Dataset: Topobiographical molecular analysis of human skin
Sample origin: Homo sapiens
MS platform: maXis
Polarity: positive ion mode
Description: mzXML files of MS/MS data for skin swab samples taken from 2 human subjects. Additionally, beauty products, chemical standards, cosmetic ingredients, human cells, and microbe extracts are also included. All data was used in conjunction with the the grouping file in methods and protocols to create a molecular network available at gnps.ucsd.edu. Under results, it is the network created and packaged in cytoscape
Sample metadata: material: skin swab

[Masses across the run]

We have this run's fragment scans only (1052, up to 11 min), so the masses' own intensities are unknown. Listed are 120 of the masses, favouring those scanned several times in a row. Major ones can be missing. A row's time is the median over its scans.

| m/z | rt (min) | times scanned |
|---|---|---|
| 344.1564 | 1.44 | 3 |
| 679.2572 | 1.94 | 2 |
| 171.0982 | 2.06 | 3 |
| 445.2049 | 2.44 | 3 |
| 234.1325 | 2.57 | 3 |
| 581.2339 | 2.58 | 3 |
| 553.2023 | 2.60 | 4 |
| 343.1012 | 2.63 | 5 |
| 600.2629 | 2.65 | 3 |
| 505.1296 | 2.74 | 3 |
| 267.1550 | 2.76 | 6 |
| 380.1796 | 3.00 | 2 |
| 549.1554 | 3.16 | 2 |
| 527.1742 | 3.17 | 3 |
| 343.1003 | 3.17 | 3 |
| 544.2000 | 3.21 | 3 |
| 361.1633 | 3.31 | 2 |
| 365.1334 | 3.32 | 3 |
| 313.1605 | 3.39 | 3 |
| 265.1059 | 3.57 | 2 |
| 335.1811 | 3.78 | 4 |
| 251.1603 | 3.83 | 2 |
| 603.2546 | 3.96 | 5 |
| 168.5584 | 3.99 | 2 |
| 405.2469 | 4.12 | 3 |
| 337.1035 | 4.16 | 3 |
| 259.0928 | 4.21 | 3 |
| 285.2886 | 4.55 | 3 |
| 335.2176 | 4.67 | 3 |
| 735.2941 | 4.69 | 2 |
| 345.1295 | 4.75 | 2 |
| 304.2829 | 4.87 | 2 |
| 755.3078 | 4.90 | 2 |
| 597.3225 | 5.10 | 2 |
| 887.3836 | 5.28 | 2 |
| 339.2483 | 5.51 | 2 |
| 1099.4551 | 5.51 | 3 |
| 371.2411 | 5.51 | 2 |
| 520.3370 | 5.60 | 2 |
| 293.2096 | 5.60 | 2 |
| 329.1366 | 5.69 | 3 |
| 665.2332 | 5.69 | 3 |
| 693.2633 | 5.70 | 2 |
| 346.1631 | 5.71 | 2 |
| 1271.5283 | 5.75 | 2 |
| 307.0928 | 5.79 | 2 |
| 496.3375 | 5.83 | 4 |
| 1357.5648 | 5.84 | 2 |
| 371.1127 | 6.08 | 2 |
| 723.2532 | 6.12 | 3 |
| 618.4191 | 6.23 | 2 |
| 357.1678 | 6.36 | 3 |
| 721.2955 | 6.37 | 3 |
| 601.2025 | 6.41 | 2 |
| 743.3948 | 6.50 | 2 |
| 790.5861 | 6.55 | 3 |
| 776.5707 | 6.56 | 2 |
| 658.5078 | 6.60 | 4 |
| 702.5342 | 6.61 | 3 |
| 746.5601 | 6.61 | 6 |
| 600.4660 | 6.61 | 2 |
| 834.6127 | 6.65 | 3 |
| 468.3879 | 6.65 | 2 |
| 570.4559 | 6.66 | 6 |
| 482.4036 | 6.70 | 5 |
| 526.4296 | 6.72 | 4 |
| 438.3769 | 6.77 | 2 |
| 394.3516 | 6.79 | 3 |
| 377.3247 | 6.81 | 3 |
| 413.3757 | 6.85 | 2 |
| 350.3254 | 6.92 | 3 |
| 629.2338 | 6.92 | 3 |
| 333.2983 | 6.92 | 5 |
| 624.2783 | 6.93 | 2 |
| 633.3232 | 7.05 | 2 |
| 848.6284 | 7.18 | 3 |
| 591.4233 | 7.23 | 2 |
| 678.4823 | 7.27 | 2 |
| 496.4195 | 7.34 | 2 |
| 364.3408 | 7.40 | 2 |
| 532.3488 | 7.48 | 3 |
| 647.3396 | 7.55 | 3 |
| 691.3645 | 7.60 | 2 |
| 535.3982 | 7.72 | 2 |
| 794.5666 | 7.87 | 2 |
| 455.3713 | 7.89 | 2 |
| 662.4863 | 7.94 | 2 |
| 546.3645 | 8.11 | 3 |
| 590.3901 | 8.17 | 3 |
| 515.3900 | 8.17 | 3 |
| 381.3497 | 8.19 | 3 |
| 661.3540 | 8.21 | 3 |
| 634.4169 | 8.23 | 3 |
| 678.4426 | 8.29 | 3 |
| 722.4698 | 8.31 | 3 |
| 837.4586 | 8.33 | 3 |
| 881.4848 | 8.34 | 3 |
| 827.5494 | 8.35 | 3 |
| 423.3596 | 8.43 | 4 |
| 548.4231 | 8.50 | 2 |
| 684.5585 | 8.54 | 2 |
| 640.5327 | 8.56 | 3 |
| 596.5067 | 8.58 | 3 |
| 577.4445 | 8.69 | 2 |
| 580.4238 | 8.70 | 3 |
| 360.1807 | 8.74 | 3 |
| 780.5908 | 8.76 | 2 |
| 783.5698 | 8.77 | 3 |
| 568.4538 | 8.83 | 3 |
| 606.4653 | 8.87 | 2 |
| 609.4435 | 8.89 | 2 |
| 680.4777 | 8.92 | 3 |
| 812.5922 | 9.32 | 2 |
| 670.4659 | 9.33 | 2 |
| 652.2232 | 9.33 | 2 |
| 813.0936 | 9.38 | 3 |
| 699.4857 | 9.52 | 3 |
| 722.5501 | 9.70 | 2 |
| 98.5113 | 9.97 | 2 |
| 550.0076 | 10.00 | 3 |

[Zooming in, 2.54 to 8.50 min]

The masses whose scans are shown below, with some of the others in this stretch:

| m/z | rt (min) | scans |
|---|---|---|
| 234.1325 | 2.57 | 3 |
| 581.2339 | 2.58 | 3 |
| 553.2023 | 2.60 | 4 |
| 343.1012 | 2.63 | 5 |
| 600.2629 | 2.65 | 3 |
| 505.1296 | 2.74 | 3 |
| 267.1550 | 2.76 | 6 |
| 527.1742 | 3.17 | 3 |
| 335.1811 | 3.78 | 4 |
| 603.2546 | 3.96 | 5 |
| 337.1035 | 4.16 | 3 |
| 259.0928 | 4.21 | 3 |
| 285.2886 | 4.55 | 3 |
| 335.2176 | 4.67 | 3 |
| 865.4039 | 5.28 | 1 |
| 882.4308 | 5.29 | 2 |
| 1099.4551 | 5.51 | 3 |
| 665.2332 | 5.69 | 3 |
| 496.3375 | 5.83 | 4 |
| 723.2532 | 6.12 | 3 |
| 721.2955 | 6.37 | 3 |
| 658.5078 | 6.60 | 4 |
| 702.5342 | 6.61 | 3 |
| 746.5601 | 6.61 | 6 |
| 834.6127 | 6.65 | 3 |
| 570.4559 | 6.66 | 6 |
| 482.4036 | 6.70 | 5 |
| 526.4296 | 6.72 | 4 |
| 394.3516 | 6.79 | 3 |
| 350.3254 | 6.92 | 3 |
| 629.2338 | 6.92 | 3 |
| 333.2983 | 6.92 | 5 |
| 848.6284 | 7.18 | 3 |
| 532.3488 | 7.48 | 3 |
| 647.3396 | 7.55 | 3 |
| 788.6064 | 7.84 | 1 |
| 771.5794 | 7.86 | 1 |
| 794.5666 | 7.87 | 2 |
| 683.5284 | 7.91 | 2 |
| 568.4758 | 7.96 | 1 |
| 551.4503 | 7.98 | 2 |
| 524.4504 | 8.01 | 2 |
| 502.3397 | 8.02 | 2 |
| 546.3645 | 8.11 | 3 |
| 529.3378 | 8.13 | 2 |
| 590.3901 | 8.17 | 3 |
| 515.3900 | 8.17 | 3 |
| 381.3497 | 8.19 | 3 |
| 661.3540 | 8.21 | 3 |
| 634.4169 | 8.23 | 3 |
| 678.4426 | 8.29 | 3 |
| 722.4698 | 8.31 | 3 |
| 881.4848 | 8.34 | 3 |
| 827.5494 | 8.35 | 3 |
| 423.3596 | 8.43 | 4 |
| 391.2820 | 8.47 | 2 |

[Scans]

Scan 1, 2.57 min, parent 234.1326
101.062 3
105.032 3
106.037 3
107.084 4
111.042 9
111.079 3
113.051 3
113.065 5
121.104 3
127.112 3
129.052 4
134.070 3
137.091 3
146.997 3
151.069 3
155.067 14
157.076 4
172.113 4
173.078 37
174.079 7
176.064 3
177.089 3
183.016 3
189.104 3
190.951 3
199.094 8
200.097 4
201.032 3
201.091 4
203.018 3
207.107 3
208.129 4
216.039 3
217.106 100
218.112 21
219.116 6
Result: The ion is C10H20NO5+.
Candidates, with the chance of each: Hopantenic acid, CC(C)(CO)C(O)C(=O)NCCCC(=O)O as [M+H]+ 7%; Lactone G (AA-DEG), O=C1CCCCC(=O)OCCOCCO1 as [M+NH4]+ 6%; none of these 87%

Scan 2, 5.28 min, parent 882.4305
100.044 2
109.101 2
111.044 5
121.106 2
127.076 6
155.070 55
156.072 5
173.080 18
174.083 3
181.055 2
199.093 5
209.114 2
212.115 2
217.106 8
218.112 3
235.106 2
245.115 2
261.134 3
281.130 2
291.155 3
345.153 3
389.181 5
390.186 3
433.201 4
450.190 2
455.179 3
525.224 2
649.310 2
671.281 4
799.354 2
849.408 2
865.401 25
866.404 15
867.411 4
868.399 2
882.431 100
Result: Assigned product ions: 865.401 C40H65O20+, 173.080 C8H13O4+, 155.070 C8H11O3+. The ion is C40H68NO20+.

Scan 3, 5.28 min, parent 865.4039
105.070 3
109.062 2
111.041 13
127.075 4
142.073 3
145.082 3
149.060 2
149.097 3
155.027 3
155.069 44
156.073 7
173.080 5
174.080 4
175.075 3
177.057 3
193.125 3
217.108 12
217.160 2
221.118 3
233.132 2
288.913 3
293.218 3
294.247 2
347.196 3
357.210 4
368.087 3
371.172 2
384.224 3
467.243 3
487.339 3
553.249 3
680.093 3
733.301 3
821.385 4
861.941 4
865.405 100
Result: The ion is C40H65O20+. This ion alone may not settle the call.

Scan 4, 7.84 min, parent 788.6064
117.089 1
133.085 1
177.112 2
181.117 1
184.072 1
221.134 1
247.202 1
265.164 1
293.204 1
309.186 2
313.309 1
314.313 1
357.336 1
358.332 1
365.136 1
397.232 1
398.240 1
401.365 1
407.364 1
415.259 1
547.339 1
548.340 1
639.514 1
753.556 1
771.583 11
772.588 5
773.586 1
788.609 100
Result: Assigned product ions: 771.583 C40H83O13+, 177.112 C8H17O4+, 133.085 C6H13O3+. [M+NH4]+ of C40H82O13; a weak lead is CCCCCCCCCCCCCCCCOCCOCCOCCOCCOCCOCCOCCOCCOCCOCCOCCOCCO or something close to it.
Candidates for C40H82O13 [M+NH4]+, with the chance of each: CCCCCCCCCCCCCCCCOCCOCCOCCOCCOCCOCCOCCOCCOCCOCCOCCOCCO 41%; CCCCCCCCC(CCCCCC)COCCOCCOCCOCCOCCOCCOCCOCCOCCOCCOCCOCCO 8%; CCCCCCCCCCCCC(CC)COCCOCCOCCOCCOCCOCCOCCOCCOCCOCCOCCOCCO 4%; none of these 47%

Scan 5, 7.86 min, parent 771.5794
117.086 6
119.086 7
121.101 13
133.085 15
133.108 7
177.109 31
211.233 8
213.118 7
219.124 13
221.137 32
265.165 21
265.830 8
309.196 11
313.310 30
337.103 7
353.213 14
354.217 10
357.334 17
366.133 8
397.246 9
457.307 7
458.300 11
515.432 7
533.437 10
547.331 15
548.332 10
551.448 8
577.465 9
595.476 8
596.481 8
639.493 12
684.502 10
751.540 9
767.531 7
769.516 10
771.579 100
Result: Comes out with scan 4, and together they fit one molecule, C40H82O13, as [M+NH4]+ there and [M+H]+ here. That would make the ion C40H83O13+.

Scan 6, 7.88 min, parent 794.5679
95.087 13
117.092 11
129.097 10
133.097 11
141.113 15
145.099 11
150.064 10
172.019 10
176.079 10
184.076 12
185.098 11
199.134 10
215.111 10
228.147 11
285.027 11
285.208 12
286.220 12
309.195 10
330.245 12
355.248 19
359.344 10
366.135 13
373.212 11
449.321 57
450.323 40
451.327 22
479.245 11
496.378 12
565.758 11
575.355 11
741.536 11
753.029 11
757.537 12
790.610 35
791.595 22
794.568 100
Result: Fragment formulas: 449.321 C27H45O5+, 355.248 C20H35O5+, 184.076 C12H10NO+, 145.099 C11H13+. Ion formula probably C45H81NO8P+.

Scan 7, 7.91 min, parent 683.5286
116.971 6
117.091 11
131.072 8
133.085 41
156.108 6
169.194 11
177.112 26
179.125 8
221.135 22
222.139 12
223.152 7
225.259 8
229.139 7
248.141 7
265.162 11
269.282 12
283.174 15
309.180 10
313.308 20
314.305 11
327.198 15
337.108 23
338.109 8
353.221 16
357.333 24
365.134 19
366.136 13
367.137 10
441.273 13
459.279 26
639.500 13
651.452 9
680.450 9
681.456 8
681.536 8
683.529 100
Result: Fragments: 177.112 C8H17O4+, 133.085 C6H13O3+. [M+H]+ of C36H74O11; a weak lead is CCCCCCCCCCCCCCCCOCCOCCOCCOCCOCCOCCOCCOCCOCCOCCO or something close to it.

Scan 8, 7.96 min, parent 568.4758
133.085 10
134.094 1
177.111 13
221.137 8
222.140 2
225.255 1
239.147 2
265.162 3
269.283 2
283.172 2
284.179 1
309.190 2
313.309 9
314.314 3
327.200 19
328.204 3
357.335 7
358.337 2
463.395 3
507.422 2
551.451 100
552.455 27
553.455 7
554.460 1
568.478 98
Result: Fragment formulas: 551.451 C30H63O8+, 327.200 C14H31O8+. [M+NH4]+ of C30H62O8; a weak lead is CCCCCCCCCCCCCCCCOCCOCCOCCOCCOCCOCCOCCO or something close to it.

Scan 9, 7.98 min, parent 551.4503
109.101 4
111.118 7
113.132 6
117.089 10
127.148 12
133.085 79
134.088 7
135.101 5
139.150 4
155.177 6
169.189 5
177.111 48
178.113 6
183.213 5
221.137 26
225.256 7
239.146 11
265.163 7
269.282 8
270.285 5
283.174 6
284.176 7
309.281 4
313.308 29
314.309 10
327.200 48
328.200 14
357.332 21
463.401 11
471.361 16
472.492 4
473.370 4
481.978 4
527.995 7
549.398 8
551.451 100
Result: Comes out with scan 8, and together they fit one molecule, C30H62O8, as [M+NH4]+ there and [M+H]+ here. That would make the ion C30H63O8+.

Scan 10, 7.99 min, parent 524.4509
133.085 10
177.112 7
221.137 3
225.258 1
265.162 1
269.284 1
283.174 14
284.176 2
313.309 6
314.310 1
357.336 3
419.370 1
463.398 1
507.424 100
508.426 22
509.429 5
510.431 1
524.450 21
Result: Assigned product ions: 507.424 C28H59O7+, 283.174 C12H27O7+. [M+NH4]+ of C28H58O7; a weak lead is CCCCCCCCCCCCCCCCOCCOCCOCCOCCOCCOCCO or something close to it.

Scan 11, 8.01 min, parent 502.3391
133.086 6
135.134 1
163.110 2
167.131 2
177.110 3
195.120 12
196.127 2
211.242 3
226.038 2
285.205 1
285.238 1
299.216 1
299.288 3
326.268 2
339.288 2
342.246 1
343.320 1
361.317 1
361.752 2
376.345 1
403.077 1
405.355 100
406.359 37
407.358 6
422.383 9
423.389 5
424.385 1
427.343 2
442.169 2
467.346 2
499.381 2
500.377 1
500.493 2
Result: Peaks explained: 405.355 C23H49O5+, 133.086 C6H13O3+. [M+NH4]+ of C23H48O8S; a weak lead is CCCCCCCCCCCCCCCOCCOCCOCCOCCOS(=O)(=O)O or something close to it.

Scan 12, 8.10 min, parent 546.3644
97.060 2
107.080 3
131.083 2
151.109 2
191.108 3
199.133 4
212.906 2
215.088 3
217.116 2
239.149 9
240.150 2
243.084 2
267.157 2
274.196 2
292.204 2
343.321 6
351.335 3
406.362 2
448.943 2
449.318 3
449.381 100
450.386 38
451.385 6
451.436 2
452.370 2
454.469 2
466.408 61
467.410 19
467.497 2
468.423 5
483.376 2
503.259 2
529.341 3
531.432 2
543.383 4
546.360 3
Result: [M+NH4]+ of C25H52O9S; a weak lead is CCCCCCCCCCCCCCCOCCOCCOCCOCCOCCOS(=O)(=O)O or something close to it.

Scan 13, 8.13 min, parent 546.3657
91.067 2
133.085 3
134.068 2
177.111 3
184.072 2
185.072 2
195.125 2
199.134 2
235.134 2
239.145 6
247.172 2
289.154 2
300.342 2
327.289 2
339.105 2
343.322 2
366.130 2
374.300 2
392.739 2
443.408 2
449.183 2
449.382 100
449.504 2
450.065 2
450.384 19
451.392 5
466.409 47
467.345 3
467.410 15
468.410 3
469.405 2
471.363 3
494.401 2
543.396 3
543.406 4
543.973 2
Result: [M+NH4]+ of C25H52O9S; a weak lead is CCCCCCCCCCCCCCCOCCOCCOCCOCCOCCOS(=O)(=O)O or something close to it.

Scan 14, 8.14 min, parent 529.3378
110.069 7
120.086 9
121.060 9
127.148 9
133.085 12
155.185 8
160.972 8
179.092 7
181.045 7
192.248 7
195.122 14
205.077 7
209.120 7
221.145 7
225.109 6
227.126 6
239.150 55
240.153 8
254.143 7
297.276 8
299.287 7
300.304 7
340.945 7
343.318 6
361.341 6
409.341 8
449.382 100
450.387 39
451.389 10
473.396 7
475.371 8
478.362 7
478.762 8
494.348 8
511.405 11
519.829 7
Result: Comes out with scan 12, and the two masses fit one molecule, C25H52O9S, as [M+NH4]+ there and [M+H]+ here. The ion is then C25H53O9S+.
Candidates for C25H52O9S [M+H]+, with the chance of each: CCCCCCCCCCCCCCCOCCOCCOCCOCCOCCOS(=O)(=O)O 38%; none of these 62%

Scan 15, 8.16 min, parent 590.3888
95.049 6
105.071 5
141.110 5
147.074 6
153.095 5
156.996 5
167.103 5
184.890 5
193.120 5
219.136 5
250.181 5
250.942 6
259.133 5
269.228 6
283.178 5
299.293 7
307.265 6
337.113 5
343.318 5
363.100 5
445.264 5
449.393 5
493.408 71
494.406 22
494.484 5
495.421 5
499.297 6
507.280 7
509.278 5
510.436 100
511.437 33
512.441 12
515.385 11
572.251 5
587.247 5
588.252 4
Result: Fragments: 494.406 C26H56NO7+, 493.408 C27H57O7+, 299.293 C19H39O2+, 269.228 C17H33S+. Ion formula probably C27H60NO10S+.

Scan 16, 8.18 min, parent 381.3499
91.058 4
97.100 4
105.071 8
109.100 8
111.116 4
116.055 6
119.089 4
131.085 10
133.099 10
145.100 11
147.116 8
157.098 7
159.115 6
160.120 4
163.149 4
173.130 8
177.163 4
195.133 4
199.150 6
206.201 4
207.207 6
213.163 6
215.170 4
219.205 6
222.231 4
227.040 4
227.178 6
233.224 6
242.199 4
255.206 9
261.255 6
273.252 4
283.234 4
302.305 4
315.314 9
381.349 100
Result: Ion formula probably C28H45+. This scan alone may not settle the call.

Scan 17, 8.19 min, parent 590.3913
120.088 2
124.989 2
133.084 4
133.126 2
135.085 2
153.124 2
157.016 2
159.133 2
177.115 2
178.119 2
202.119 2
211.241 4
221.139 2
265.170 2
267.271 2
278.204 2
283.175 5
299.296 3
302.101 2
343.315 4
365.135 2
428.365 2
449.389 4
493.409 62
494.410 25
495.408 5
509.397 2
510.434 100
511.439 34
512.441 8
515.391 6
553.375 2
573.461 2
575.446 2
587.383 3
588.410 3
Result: Ion formula probably C27H60NO10S+. This scan alone may not settle the call.

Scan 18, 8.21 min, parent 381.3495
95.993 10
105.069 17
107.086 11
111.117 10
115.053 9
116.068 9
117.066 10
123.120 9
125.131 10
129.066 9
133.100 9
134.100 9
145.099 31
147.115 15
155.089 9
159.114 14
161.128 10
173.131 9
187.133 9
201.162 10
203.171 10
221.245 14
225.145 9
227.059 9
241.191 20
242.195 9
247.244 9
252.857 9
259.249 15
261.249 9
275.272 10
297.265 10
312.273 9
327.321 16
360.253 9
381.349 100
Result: Ion formula probably C28H45+. This scan alone may not settle the call.

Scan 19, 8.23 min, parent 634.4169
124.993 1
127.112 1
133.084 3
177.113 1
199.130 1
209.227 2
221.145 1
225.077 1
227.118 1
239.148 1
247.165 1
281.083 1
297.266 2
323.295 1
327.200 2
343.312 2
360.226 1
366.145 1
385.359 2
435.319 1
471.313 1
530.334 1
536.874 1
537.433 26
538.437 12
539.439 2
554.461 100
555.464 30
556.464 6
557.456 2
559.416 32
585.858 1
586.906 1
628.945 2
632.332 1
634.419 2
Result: Ion C29H64NO11S+, likely [M+NH4]+ of C29H60O11S; structure open.

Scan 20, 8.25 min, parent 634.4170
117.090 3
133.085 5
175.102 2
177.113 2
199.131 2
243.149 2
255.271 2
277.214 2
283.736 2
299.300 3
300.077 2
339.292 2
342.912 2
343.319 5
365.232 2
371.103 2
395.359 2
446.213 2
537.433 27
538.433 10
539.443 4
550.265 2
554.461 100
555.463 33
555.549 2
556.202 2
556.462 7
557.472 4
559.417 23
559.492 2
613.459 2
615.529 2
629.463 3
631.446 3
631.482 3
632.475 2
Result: Fragments: 538.433 C28H60NO8+, 537.433 C29H61O8+, 343.319 C21H43O3+, 133.085 C6H13O3+. Ion C29H64NO11S+, likely [M+NH4]+ of C29H60O11S; structure open.

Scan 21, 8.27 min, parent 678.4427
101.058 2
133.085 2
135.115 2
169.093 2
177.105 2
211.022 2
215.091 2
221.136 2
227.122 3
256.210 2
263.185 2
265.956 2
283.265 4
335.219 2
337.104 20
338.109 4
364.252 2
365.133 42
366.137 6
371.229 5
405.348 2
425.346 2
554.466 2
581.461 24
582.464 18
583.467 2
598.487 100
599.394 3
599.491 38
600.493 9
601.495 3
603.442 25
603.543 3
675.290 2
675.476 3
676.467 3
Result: Ion formula probably C31H68NO12S+. This ion alone may not settle the call.

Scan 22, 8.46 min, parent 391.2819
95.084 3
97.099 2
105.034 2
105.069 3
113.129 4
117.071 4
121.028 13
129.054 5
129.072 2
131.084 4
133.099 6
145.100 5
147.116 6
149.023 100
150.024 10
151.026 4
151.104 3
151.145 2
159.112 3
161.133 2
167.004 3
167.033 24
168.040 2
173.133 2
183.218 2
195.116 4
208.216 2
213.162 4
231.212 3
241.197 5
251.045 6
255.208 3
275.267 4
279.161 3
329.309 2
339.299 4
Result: Assigned ions: 167.033 C8H7O4+, 149.023 C8H5O3+, 147.116 C11H15+, 145.100 C11H13+, 133.099 C10H13+, 121.028 C7H5O2+. Ion C24H39O4+, likely [M+H]+ of C24H38O4; structure open. Likely class: Benzene and substituted derivatives.

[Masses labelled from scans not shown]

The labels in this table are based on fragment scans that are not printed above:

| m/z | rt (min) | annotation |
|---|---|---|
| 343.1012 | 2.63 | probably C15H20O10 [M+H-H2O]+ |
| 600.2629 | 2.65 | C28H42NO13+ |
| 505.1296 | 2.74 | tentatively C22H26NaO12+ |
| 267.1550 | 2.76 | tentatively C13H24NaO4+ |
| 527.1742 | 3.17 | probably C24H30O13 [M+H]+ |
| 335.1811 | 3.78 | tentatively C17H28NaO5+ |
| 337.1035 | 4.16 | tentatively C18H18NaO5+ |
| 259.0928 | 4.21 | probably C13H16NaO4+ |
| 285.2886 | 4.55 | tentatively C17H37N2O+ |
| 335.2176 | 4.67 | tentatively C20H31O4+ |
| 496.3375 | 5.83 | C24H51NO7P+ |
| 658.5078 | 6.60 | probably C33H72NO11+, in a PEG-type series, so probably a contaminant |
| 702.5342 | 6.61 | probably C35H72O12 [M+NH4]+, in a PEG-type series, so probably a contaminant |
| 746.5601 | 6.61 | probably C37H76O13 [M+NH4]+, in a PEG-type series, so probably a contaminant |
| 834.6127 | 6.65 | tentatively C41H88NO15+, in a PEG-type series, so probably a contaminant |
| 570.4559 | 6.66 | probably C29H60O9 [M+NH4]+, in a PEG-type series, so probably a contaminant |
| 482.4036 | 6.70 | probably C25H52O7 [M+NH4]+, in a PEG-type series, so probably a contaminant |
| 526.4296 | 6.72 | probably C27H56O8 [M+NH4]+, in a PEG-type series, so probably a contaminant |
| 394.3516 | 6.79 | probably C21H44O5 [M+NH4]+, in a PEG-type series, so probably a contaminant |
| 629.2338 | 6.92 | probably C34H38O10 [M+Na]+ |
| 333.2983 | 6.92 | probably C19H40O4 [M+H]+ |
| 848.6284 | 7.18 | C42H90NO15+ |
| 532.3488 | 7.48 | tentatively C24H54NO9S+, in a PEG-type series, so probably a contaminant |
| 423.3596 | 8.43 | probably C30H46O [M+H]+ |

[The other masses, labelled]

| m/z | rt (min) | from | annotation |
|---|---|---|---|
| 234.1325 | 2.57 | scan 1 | C10H20NO5+ |
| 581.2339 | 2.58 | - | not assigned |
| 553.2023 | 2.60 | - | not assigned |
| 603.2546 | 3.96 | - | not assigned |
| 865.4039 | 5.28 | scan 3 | probably C40H65O20+ |
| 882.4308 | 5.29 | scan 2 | C40H68NO20+ |
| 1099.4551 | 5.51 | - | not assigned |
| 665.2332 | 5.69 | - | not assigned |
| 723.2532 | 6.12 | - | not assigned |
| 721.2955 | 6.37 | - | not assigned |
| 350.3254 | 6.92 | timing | probably [M+NH4]+ of the molecule that gives 333.2983 (C19H40O4) |
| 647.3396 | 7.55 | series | likely a PEG-type polymer or detergent, one of a series with steps of C2H4O |
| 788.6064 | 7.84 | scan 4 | tentatively CCCCCCCCCCCCCCCCOCCOCCOCCOCCOCCOCCOCCOCCOCCOCCOCCOCCO or an isomer, C40H82O13 [M+NH4]+, usually a lab contaminant |
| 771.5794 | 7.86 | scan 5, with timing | probably [M+H]+ of the molecule that gives 788.6064 (C40H82O13), usually a lab contaminant |
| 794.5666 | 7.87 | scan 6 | tentatively C45H81NO8P+ |
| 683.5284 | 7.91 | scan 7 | tentatively CCCCCCCCCCCCCCCCOCCOCCOCCOCCOCCOCCOCCOCCOCCOCCO or an isomer, C36H74O11 [M+H]+, usually a lab contaminant |
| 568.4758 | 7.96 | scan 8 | tentatively CCCCCCCCCCCCCCCCOCCOCCOCCOCCOCCOCCOCCO or an isomer, C30H62O8 [M+NH4]+, usually a lab contaminant |
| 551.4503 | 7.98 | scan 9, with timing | probably [M+H]+ of the molecule that gives 568.4758 (tentatively CCCCCCCCCCCCCCCCOCCOCCOCCOCCOCCOCCOCCO or an isomer), usually a lab contaminant |
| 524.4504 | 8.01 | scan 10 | tentatively CCCCCCCCCCCCCCCCOCCOCCOCCOCCOCCOCCO or an isomer, C28H58O7 [M+NH4]+, usually a lab contaminant |
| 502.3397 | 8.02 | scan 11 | tentatively CCCCCCCCCCCCCCCOCCOCCOCCOCCOS(=O)(=O)O or an isomer, C23H48O8S [M+NH4]+, usually a lab contaminant |
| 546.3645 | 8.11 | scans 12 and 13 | tentatively CCCCCCCCCCCCCCCOCCOCCOCCOCCOCCOS(=O)(=O)O or an isomer, C25H52O9S [M+NH4]+, usually a lab contaminant |
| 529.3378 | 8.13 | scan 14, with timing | probably [M+H]+ of the molecule that gives 546.3645 (tentatively CCCCCCCCCCCCCCCOCCOCCOCCOCCOCCOS(=O)(=O)O or an isomer), usually a lab contaminant |
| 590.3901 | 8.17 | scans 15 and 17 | tentatively C27H60NO10S+, in a PEG-type series, so probably a contaminant |
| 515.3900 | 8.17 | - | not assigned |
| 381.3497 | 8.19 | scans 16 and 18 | tentatively C28H45+ |
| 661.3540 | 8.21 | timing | probably [M+2Na-H]+ of the molecule that gives 634.4169 (C29H60O11S), in a PEG-type series, so probably a contaminant |
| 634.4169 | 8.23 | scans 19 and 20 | probably C29H60O11S [M+NH4]+, in a PEG-type series, so probably a contaminant |
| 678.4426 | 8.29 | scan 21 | tentatively C31H68NO12S+, in a PEG-type series, so probably a contaminant |
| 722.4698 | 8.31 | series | likely a PEG-type polymer or detergent, one of a series with steps of C2H4O |
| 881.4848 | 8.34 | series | likely a PEG-type polymer or detergent, one of a series with steps of C2H4O |
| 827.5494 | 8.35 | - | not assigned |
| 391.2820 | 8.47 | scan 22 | probably C24H38O4 [M+H]+ |

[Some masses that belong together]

- At 6.92 min, 2 masses probably come from one molecule, C19H40O4: 333.2983 [M+H]+ and 350.3254 [M+NH4]+.
- At 7.84 min, 2 masses probably come from one molecule, tentatively CCCCCCCCCCCCCCCCOCCOCCOCCOCCOCCOCCOCCOCCOCCOCCOCCOCCO or an isomer (C40H82O13), usually a lab contaminant: 788.6064 [M+NH4]+ and 771.5794 [M+H]+.
- At 7.96 min, 2 masses probably come from one molecule, tentatively CCCCCCCCCCCCCCCCOCCOCCOCCOCCOCCOCCOCCO or an isomer (C30H62O8), usually a lab contaminant: 568.4758 [M+NH4]+ and 551.4503 [M+H]+.
- At 8.11 min, 2 masses probably come from one molecule, tentatively CCCCCCCCCCCCCCCOCCOCCOCCOCCOCCOS(=O)(=O)O or an isomer (C25H52O9S), usually a lab contaminant: 546.3645 [M+NH4]+ and 529.3378 [M+H]+.
- At 8.23 min, 2 masses probably come from one molecule, C29H60O11S, in a PEG-type series, so probably a contaminant: 634.4169 [M+NH4]+ and 661.3540 [M+2Na-H]+.